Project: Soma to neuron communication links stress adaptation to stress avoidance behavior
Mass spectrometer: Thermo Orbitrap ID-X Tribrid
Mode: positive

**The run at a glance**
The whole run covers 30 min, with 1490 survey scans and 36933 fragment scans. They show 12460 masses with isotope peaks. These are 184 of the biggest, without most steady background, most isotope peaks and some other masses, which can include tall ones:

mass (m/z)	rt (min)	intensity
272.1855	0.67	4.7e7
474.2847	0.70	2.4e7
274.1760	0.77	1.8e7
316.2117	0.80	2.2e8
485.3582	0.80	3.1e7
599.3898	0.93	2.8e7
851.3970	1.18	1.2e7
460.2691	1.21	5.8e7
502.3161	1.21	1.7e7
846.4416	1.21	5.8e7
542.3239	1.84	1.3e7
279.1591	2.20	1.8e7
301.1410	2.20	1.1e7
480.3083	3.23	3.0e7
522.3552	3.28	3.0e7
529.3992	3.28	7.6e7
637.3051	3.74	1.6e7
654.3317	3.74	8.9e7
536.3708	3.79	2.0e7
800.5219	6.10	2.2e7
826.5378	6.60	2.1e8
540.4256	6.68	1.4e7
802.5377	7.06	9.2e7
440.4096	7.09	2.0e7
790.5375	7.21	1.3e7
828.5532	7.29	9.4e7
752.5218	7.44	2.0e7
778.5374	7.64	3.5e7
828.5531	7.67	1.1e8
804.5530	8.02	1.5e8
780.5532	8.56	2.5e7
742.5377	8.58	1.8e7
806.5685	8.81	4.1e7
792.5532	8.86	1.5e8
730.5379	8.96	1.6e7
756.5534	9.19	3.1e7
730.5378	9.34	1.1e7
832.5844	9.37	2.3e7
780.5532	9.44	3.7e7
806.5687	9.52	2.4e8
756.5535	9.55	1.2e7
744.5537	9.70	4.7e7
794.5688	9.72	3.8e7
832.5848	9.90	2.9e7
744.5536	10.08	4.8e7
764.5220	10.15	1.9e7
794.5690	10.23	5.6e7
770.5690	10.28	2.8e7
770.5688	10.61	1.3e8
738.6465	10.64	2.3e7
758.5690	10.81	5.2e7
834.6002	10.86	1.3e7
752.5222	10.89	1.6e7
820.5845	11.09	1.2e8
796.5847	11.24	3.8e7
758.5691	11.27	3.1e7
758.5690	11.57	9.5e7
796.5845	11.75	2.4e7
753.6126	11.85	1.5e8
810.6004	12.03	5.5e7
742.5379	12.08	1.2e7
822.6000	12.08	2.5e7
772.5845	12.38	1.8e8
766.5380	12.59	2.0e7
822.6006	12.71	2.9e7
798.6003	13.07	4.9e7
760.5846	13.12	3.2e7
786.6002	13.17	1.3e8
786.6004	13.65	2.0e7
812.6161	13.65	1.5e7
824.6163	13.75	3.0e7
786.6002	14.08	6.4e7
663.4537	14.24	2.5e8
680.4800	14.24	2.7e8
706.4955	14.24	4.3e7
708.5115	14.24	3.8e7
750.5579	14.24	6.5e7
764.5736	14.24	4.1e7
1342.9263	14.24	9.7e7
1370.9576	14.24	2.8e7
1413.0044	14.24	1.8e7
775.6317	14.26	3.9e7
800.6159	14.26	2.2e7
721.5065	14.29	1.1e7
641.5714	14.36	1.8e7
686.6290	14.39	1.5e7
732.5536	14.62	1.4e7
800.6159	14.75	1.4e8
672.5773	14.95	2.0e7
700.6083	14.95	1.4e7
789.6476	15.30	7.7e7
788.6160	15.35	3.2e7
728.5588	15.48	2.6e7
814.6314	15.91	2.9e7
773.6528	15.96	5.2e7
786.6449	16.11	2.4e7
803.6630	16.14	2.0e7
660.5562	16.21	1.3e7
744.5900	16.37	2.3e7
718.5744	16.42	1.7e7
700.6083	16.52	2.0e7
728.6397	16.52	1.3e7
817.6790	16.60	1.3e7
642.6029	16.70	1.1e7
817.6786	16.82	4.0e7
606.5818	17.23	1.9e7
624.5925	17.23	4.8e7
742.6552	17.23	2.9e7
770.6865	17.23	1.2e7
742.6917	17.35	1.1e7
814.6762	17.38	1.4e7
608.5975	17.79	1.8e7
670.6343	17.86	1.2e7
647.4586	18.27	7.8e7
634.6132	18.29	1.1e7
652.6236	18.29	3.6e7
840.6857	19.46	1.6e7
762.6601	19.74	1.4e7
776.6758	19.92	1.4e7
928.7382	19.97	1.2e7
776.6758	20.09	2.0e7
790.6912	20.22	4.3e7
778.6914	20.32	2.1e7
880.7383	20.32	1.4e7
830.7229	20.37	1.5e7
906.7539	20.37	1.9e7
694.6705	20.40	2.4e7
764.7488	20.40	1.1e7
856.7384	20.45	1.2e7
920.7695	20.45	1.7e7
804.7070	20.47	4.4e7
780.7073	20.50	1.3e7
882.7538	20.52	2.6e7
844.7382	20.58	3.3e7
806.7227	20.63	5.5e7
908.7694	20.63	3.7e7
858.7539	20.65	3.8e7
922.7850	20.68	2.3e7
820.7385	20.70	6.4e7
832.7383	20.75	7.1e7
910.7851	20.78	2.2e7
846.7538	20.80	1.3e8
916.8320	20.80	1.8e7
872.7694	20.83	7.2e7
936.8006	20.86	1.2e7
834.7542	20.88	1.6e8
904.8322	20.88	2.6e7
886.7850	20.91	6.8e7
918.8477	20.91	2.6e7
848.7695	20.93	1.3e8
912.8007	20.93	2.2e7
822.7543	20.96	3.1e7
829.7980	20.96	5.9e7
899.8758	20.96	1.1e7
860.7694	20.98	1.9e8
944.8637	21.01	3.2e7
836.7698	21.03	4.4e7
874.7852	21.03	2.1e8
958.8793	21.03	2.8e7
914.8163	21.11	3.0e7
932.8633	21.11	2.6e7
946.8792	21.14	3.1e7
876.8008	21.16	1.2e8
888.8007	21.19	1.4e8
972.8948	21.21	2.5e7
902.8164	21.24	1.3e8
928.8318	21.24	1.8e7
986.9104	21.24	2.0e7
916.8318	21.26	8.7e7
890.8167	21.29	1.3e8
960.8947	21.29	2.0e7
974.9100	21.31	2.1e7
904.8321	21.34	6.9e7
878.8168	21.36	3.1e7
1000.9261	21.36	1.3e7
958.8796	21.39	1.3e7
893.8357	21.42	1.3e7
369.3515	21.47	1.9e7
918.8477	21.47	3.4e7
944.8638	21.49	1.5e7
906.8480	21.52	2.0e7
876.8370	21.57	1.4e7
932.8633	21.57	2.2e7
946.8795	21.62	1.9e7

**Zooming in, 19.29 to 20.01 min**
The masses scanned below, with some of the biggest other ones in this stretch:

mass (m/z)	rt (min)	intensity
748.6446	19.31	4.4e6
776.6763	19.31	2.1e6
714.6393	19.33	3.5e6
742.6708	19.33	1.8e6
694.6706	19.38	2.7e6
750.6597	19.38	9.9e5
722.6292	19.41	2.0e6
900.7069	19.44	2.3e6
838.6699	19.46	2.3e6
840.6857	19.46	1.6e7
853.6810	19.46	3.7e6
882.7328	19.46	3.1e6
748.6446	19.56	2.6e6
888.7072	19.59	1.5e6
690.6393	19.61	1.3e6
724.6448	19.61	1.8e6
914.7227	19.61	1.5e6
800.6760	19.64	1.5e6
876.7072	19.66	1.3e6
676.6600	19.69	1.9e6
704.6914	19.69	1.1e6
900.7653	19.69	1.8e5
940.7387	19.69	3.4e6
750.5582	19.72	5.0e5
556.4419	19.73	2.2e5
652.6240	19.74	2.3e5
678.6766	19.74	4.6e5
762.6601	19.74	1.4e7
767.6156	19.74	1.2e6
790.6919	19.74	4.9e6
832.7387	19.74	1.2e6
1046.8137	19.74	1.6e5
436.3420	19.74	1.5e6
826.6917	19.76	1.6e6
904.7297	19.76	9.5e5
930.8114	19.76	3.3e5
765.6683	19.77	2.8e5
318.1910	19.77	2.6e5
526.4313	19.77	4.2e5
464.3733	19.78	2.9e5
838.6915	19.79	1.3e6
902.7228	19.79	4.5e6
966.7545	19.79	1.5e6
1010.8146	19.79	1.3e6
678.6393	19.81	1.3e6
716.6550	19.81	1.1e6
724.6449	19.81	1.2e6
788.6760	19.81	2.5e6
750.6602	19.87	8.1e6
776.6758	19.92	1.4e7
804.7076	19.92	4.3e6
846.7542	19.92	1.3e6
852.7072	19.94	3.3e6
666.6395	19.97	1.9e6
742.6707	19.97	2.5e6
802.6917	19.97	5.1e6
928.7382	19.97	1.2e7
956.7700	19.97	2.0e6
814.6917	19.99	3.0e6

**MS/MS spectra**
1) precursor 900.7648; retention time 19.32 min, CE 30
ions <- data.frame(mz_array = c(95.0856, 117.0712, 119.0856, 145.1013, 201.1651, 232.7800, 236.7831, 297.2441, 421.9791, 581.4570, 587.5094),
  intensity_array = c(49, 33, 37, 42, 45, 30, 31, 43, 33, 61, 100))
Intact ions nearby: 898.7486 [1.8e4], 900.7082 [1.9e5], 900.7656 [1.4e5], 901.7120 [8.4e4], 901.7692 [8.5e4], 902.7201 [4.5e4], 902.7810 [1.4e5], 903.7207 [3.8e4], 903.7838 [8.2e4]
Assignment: Composition C56H102NO7+; not identified further. Likely class: Glycerolipids. A better scan would help confirm this. The spectrum may be mixed.
Fragment ions:
- 297.2441: C21H31N+•
- 145.1013: C11H13+
- 119.0856: C9H11+
- 95.0856: C7H11+

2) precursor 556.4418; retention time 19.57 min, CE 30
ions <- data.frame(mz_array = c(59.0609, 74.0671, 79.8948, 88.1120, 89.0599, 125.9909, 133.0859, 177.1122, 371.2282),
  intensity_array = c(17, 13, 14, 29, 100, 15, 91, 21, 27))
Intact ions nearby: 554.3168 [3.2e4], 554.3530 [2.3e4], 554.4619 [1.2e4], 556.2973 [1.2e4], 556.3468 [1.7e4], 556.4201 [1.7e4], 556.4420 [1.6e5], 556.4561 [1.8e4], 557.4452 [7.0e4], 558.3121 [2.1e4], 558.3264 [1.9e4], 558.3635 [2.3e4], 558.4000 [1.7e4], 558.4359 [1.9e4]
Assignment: Composition C28H62NO9+; not identified further.
Fragment ions:
- 177.1122: C8H17O4+
- 133.0859: C6H13O3+
- 89.0599: C4H9O2+

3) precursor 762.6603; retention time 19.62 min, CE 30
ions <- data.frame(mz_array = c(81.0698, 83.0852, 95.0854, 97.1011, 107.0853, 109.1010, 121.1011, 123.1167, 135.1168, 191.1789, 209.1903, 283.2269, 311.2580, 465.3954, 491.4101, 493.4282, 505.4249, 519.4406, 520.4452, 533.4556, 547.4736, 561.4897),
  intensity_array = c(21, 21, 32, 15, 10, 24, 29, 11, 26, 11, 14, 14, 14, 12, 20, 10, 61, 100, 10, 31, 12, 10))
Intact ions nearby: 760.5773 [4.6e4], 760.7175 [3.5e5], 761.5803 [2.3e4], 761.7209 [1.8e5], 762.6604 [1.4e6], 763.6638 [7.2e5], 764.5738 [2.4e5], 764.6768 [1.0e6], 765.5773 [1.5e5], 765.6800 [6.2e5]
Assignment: Lipid: TG 44:3 (C47H84O6, [M+NH4]+).
Fragment ions:
- 533.4556: C34H61O4+
- 519.4406: C33H59O4+
- 505.4249: C32H57O4+
- 491.4101: C31H55O4+
- 311.2580: C19H35O3+
- 283.2269: C17H31O3+
- 209.1903: C14H25O+
- 191.1789: C14H23+
- 135.1168: C10H15+
- 123.1167: C9H15+
- 121.1011: C9H13+
- 109.1010: C8H13+
- 107.0853: C8H11+
- 97.1011: C7H13+
- 95.0854: C7H11+
- 83.0852: C6H11+
- 81.0698: C6H9+

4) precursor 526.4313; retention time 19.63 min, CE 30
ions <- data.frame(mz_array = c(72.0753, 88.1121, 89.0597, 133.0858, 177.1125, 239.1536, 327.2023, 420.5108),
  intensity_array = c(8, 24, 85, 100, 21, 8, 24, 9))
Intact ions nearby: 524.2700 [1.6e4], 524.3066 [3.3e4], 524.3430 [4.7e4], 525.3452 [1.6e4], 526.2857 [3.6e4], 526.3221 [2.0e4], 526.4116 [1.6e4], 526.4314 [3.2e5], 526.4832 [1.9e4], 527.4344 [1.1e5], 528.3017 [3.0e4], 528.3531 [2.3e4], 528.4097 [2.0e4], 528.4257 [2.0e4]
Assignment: Composition C27H60NO8+; not identified further.

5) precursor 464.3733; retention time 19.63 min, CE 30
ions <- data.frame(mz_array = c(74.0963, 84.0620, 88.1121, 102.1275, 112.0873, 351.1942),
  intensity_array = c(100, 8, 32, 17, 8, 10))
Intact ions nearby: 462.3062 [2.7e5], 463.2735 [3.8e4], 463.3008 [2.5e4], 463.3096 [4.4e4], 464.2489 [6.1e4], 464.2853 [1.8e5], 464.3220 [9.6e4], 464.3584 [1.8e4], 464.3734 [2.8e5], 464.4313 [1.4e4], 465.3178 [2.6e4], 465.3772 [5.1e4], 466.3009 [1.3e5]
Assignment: Composition C28H50NO4+; not identified further.
Fragment ions:
- 102.1275: C6H16N+
- 88.1121: C5H14N+
- 74.0963: C4H12N+

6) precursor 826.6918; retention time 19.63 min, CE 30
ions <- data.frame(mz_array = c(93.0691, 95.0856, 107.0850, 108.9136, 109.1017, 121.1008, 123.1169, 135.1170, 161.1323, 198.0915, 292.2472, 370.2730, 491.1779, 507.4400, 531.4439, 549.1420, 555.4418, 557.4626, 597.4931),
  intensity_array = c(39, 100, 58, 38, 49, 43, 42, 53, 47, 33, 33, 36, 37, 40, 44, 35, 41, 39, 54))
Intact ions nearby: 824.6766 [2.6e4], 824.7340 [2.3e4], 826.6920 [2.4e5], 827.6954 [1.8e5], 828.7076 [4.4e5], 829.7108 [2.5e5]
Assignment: Composition C52H92NO6+; not identified further.
Fragment ions:
- 507.4400: C32H59O4+
- 370.2730: C24H36NO2+
- 292.2472: C15H34NO4+
- 198.0915: C13H12NO+
- 161.1323: C12H17+
- 135.1170: C10H15+
- 123.1169: C9H15+
- 121.1008: C9H13+
- 109.1017: C8H13+
- 107.0850: C8H11+
- 95.0856: C7H11+
- 93.0691: C7H9+

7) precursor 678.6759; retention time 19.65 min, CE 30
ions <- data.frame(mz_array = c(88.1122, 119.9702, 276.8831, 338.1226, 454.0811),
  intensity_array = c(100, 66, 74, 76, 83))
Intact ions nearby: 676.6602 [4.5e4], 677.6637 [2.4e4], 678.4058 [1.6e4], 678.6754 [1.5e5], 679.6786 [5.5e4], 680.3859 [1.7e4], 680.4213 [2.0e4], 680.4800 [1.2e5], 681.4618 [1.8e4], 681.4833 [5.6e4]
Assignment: Ion formula probably C44H88NO3+. Some main peaks are unassigned, so the spectrum may be mixed.

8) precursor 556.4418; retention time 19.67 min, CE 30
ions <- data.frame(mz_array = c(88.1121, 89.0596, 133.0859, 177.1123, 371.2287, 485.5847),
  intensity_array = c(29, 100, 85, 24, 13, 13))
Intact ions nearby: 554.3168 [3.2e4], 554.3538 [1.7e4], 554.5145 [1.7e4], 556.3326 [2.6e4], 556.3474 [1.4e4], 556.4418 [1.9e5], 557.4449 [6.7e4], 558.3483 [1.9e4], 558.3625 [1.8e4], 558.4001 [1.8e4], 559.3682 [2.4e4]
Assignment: Composition C28H62NO9+; not identified further.
Fragment ions:
- 177.1123: C8H17O4+
- 133.0859: C6H13O3+
- 89.0596: C4H9O2+

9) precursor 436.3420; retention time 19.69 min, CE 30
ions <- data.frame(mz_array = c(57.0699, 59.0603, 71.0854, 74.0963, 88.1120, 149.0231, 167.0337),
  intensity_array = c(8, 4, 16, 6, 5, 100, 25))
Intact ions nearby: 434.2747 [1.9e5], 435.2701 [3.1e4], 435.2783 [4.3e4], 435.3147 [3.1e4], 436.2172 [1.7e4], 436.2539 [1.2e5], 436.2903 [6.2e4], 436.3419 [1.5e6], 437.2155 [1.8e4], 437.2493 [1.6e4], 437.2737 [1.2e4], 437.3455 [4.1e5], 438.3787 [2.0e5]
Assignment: Likely formula C26H42O4 ([M+NH4]+, ion C26H46NO4+).
Fragment ions:
- 167.0337: C8H7O4+
- 149.0231: C8H5O3+
- 71.0854: C5H11+
- 57.0699: C4H9+

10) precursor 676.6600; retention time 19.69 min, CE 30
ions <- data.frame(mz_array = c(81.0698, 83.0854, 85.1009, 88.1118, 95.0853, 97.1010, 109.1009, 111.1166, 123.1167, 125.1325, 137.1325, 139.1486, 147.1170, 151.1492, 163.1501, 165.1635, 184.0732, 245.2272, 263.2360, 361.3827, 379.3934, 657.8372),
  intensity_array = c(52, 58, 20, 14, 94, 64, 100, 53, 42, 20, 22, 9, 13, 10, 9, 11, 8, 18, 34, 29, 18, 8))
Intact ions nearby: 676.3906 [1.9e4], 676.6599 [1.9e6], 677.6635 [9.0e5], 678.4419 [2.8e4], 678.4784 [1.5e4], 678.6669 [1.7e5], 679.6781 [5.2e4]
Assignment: Likely formula C44H82O3 ([M+NH4]+, ion C44H86NO3+).
Fragment ions:
- 379.3934: C26H51O+
- 361.3827: C26H49+
- 263.2360: C18H31O+
- 165.1635: C12H21+
- 147.1170: C11H15+
- 139.1486: C10H19+
- 137.1325: C10H17+
- 125.1325: C9H17+
- 123.1167: C9H15+
- 111.1166: C8H15+
- 109.1009: C8H13+
- 97.1010: C7H13+
- 95.0853: C7H11+
- 85.1009: C6H13+
- 83.0854: C6H11+
- 81.0698: C6H9+

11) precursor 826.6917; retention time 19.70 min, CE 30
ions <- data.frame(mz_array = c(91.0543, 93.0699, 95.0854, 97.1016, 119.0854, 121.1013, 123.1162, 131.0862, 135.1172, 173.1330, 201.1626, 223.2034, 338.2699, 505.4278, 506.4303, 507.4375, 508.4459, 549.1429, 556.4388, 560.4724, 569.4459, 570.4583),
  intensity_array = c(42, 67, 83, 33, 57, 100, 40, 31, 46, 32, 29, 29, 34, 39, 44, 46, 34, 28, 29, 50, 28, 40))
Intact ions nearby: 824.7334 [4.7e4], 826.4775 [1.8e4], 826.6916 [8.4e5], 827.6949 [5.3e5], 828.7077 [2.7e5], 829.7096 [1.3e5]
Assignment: Composition C52H92NO6+; not identified further.
Fragment ions:
- 505.4278: C35H55NO+•
- 201.1626: C15H21+
- 173.1330: C13H17+
- 135.1172: C10H15+
- 131.0862: C10H11+
- 123.1162: C9H15+
- 121.1013: C9H13+
- 119.0854: C9H11+
- 97.1016: C7H13+
- 95.0854: C7H11+
- 93.0699: C7H9+
- 91.0543: C7H7+

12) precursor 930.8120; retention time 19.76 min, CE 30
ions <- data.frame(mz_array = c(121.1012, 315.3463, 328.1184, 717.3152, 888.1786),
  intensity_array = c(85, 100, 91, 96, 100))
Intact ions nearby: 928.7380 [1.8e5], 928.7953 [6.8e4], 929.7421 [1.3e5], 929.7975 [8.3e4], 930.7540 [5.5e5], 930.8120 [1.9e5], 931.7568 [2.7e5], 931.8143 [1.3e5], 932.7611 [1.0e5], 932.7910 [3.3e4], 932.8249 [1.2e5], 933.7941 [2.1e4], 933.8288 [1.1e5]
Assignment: Composition C58H108NO7+; not identified further. A better scan would help confirm this. Some main peaks are unassigned, so the spectrum may be mixed. The spectrum may be mixed.

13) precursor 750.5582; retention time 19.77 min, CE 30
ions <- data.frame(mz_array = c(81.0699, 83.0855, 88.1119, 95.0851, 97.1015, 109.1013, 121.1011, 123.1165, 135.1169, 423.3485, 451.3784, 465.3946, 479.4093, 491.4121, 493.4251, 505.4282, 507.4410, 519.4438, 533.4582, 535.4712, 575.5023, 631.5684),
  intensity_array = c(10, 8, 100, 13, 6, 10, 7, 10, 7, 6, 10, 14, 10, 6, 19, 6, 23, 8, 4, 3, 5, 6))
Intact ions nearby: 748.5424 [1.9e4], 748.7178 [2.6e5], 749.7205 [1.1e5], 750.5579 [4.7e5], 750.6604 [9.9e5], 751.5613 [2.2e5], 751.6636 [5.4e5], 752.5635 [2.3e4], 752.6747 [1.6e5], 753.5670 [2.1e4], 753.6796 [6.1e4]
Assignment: Small ions: 135.1169 C10H15+, 123.1165 C9H15+, 121.1011 C9H13+, 109.1013 C8H13+, 95.0851 C7H11+, 88.1119 C5H14N+, 83.0855 C6H11+, 81.0699 C6H9+. Formula candidates: C47H77NO4P+ 0.22. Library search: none. The spectrum may be mixed.

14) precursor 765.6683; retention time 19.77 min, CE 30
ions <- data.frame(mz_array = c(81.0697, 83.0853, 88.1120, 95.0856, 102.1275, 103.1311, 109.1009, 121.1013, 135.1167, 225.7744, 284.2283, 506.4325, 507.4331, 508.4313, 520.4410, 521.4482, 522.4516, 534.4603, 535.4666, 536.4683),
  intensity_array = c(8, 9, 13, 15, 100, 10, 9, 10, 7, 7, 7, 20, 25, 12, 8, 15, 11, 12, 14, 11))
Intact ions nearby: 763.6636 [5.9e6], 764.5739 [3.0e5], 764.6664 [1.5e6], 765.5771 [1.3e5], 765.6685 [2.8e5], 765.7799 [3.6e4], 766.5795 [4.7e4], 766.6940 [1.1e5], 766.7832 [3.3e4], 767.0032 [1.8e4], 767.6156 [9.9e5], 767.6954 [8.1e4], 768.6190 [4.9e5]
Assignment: Small ions: 135.1167 C10H15+, 121.1013 C9H13+, 109.1009 C8H13+, 102.1275 C6H16N+, 95.0856 C7H11+, 88.1120 C5H14N+, 83.0853 C6H11+, 81.0697 C6H9+. No formula scored well. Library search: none.

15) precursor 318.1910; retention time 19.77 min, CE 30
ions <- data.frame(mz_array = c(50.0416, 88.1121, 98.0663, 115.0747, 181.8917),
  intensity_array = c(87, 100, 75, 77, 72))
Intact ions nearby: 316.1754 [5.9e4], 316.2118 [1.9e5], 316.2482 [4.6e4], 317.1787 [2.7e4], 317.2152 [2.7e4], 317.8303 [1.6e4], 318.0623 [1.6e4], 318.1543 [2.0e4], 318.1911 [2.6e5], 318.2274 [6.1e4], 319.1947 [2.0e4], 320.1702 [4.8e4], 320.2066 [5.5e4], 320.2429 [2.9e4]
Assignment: Ion formula probably C15H28NO6+. A better scan would help confirm this. Some main peaks are unassigned, so the spectrum may be mixed.

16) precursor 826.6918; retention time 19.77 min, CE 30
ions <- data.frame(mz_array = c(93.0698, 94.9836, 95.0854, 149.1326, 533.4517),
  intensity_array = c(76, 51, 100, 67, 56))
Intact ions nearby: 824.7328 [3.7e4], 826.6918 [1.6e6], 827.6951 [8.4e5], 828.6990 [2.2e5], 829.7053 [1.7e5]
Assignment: Ion formula probably C52H92NO6+.
Fragment ions:
- 149.1326: C11H17+
- 95.0854: C7H11+
- 93.0698: C7H9+

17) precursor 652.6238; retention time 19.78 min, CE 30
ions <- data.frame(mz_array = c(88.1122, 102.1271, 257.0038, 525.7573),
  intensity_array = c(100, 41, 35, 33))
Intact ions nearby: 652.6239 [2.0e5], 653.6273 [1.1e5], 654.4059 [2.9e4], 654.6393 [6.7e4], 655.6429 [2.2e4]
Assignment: Ion formula probably C41H82NO4+.

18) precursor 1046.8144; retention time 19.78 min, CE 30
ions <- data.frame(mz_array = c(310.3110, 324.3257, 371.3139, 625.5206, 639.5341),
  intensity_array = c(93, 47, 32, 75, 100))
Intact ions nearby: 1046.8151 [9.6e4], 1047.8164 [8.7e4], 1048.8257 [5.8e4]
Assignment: Ion formula probably C60H114NNaO9P+. This ion alone may not settle the call.
Fragment ions:
- 639.5341: C42H71O4+
- 371.3139: C22H43O4+
- 324.3257: C21H42NO+

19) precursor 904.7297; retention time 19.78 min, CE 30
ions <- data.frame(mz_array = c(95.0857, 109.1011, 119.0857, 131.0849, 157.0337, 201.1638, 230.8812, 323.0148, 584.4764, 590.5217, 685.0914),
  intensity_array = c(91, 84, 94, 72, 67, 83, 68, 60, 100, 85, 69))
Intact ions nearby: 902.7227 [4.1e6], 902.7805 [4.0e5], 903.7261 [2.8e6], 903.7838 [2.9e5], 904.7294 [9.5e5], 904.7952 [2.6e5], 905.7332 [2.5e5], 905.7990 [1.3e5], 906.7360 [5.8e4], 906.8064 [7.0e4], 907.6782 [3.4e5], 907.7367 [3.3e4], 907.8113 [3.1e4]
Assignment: Ion formula probably C58H96NO6+. The selected precursor is its M+2 isotope peak.

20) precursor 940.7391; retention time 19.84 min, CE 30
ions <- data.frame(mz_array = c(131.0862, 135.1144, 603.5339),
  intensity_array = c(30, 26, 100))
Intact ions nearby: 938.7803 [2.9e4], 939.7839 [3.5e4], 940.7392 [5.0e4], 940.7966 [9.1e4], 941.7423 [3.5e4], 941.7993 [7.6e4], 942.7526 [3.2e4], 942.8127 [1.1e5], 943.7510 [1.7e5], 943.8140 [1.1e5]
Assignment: Ion formula probably C61H98NO6+. The spectrum may be mixed.
Fragment ions:
- 603.5339: C39H71O4+
- 131.0862: C10H11+

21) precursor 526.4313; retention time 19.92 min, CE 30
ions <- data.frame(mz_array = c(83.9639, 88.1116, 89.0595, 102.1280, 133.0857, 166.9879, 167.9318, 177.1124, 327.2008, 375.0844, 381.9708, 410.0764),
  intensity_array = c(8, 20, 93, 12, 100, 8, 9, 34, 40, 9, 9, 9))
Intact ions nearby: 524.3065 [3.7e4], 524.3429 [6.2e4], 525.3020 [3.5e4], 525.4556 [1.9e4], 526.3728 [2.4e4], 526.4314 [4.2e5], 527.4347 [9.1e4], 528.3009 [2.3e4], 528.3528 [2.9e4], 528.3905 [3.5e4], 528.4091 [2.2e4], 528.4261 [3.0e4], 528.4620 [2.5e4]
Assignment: Composition C27H60NO8+; not identified further.
Fragment ions:
- 327.2008: C14H31O8+

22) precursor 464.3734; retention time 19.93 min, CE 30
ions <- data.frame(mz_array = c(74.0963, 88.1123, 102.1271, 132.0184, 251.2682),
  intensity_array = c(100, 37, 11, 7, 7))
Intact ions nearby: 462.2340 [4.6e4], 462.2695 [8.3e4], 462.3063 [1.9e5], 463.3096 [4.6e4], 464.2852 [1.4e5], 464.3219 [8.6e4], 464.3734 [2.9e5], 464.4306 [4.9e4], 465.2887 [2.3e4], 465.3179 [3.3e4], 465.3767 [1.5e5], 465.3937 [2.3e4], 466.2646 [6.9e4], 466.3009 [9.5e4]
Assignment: Composition C28H50NO4+; not identified further.
Fragment ions:
- 102.1271: C6H16N+
- 88.1123: C5H14N+
- 74.0963: C4H12N+

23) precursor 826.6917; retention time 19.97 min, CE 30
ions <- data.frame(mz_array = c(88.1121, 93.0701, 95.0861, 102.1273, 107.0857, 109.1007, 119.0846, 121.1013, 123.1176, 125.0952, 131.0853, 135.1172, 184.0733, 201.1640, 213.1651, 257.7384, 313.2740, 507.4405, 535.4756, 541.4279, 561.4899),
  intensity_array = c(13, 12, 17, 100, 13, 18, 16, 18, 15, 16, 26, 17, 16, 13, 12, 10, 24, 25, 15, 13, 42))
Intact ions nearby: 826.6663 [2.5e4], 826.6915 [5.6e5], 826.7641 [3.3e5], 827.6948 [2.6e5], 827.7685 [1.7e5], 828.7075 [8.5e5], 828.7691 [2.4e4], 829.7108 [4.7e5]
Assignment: Composition C52H92NO6+; not identified further.
Fragment ions:
- 561.4899: C39H63NO+•
- 507.4405: C32H59O4+
- 313.2740: C19H37O3+
- 201.1640: C15H21+
- 135.1172: C10H15+
- 131.0853: C10H11+
- 125.0952: C8H13O+
- 123.1176: C9H15+
- 121.1013: C9H13+
- 119.0846: C9H11+
- 109.1007: C8H13+
- 107.0857: C8H11+
- 95.0861: C7H11+
- 93.0701: C7H9+

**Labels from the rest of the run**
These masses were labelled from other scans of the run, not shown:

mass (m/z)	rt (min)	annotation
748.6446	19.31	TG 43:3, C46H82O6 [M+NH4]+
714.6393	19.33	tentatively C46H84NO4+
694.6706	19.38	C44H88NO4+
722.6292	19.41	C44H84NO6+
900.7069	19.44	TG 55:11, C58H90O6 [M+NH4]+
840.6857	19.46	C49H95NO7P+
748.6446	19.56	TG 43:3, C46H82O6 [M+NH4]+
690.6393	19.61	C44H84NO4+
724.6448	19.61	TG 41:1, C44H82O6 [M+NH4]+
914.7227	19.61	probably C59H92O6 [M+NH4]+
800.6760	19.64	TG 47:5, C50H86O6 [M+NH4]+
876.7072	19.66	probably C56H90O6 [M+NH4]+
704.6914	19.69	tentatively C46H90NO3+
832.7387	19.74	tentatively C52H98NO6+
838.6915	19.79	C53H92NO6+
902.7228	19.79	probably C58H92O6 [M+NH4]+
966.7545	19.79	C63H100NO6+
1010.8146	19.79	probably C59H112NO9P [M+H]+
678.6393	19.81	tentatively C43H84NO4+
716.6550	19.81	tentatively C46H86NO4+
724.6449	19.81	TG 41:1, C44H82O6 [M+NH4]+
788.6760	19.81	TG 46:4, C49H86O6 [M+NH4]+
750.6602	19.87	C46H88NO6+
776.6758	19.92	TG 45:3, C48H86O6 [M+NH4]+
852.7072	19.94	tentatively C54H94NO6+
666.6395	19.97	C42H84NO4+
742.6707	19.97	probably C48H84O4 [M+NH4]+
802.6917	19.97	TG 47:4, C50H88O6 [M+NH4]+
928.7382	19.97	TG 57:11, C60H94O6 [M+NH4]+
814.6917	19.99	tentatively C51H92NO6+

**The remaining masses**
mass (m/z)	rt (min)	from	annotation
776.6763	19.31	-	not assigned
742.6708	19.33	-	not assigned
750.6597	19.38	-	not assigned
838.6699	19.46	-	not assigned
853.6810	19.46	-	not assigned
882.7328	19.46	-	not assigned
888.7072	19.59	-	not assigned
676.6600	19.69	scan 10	probably C44H82O3 [M+NH4]+
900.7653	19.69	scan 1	probably C56H102NO7+ (the spectrum may be mixed)
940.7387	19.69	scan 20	tentatively C61H98NO6+ (the spectrum may be mixed)
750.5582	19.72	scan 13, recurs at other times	not assigned (perhaps background, or a peak's tail)
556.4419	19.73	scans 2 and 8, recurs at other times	C28H62NO9+ (perhaps background, or a peak's tail)
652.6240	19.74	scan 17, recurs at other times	tentatively C41H82NO4+ (perhaps background, or a peak's tail)
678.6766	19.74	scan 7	tentatively C44H88NO3+ (the spectrum may be mixed)
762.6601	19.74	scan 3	TG 44:3, C47H84O6 [M+NH4]+
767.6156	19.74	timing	probably [M+Na]+ of the molecule that gives 762.6601 (TG 44:3)
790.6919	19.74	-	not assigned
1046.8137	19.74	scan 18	tentatively C60H114NNaO9P+
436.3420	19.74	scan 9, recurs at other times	probably C26H42O4 [M+NH4]+ (perhaps background, or a peak's tail)
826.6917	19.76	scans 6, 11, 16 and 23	C52H92NO6+
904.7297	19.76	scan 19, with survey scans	probably an isotope peak of 902.7228
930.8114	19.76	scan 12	probably C58H108NO7+ (the spectrum may be mixed)
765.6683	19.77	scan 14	not assigned
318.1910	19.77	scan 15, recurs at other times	tentatively C15H28NO6+ (the spectrum may be mixed) (perhaps background, or a peak's tail)
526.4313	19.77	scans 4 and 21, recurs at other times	C27H60NO8+ (perhaps background, or a peak's tail)
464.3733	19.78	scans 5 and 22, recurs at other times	C28H50NO4+ (perhaps background, or a peak's tail)
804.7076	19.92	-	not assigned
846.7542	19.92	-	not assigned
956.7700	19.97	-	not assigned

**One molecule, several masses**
- At 19.74 min, 2 masses probably come from one molecule, TG 44:3 (C47H84O6): 762.6601 [M+NH4]+ and 767.6156 [M+Na]+.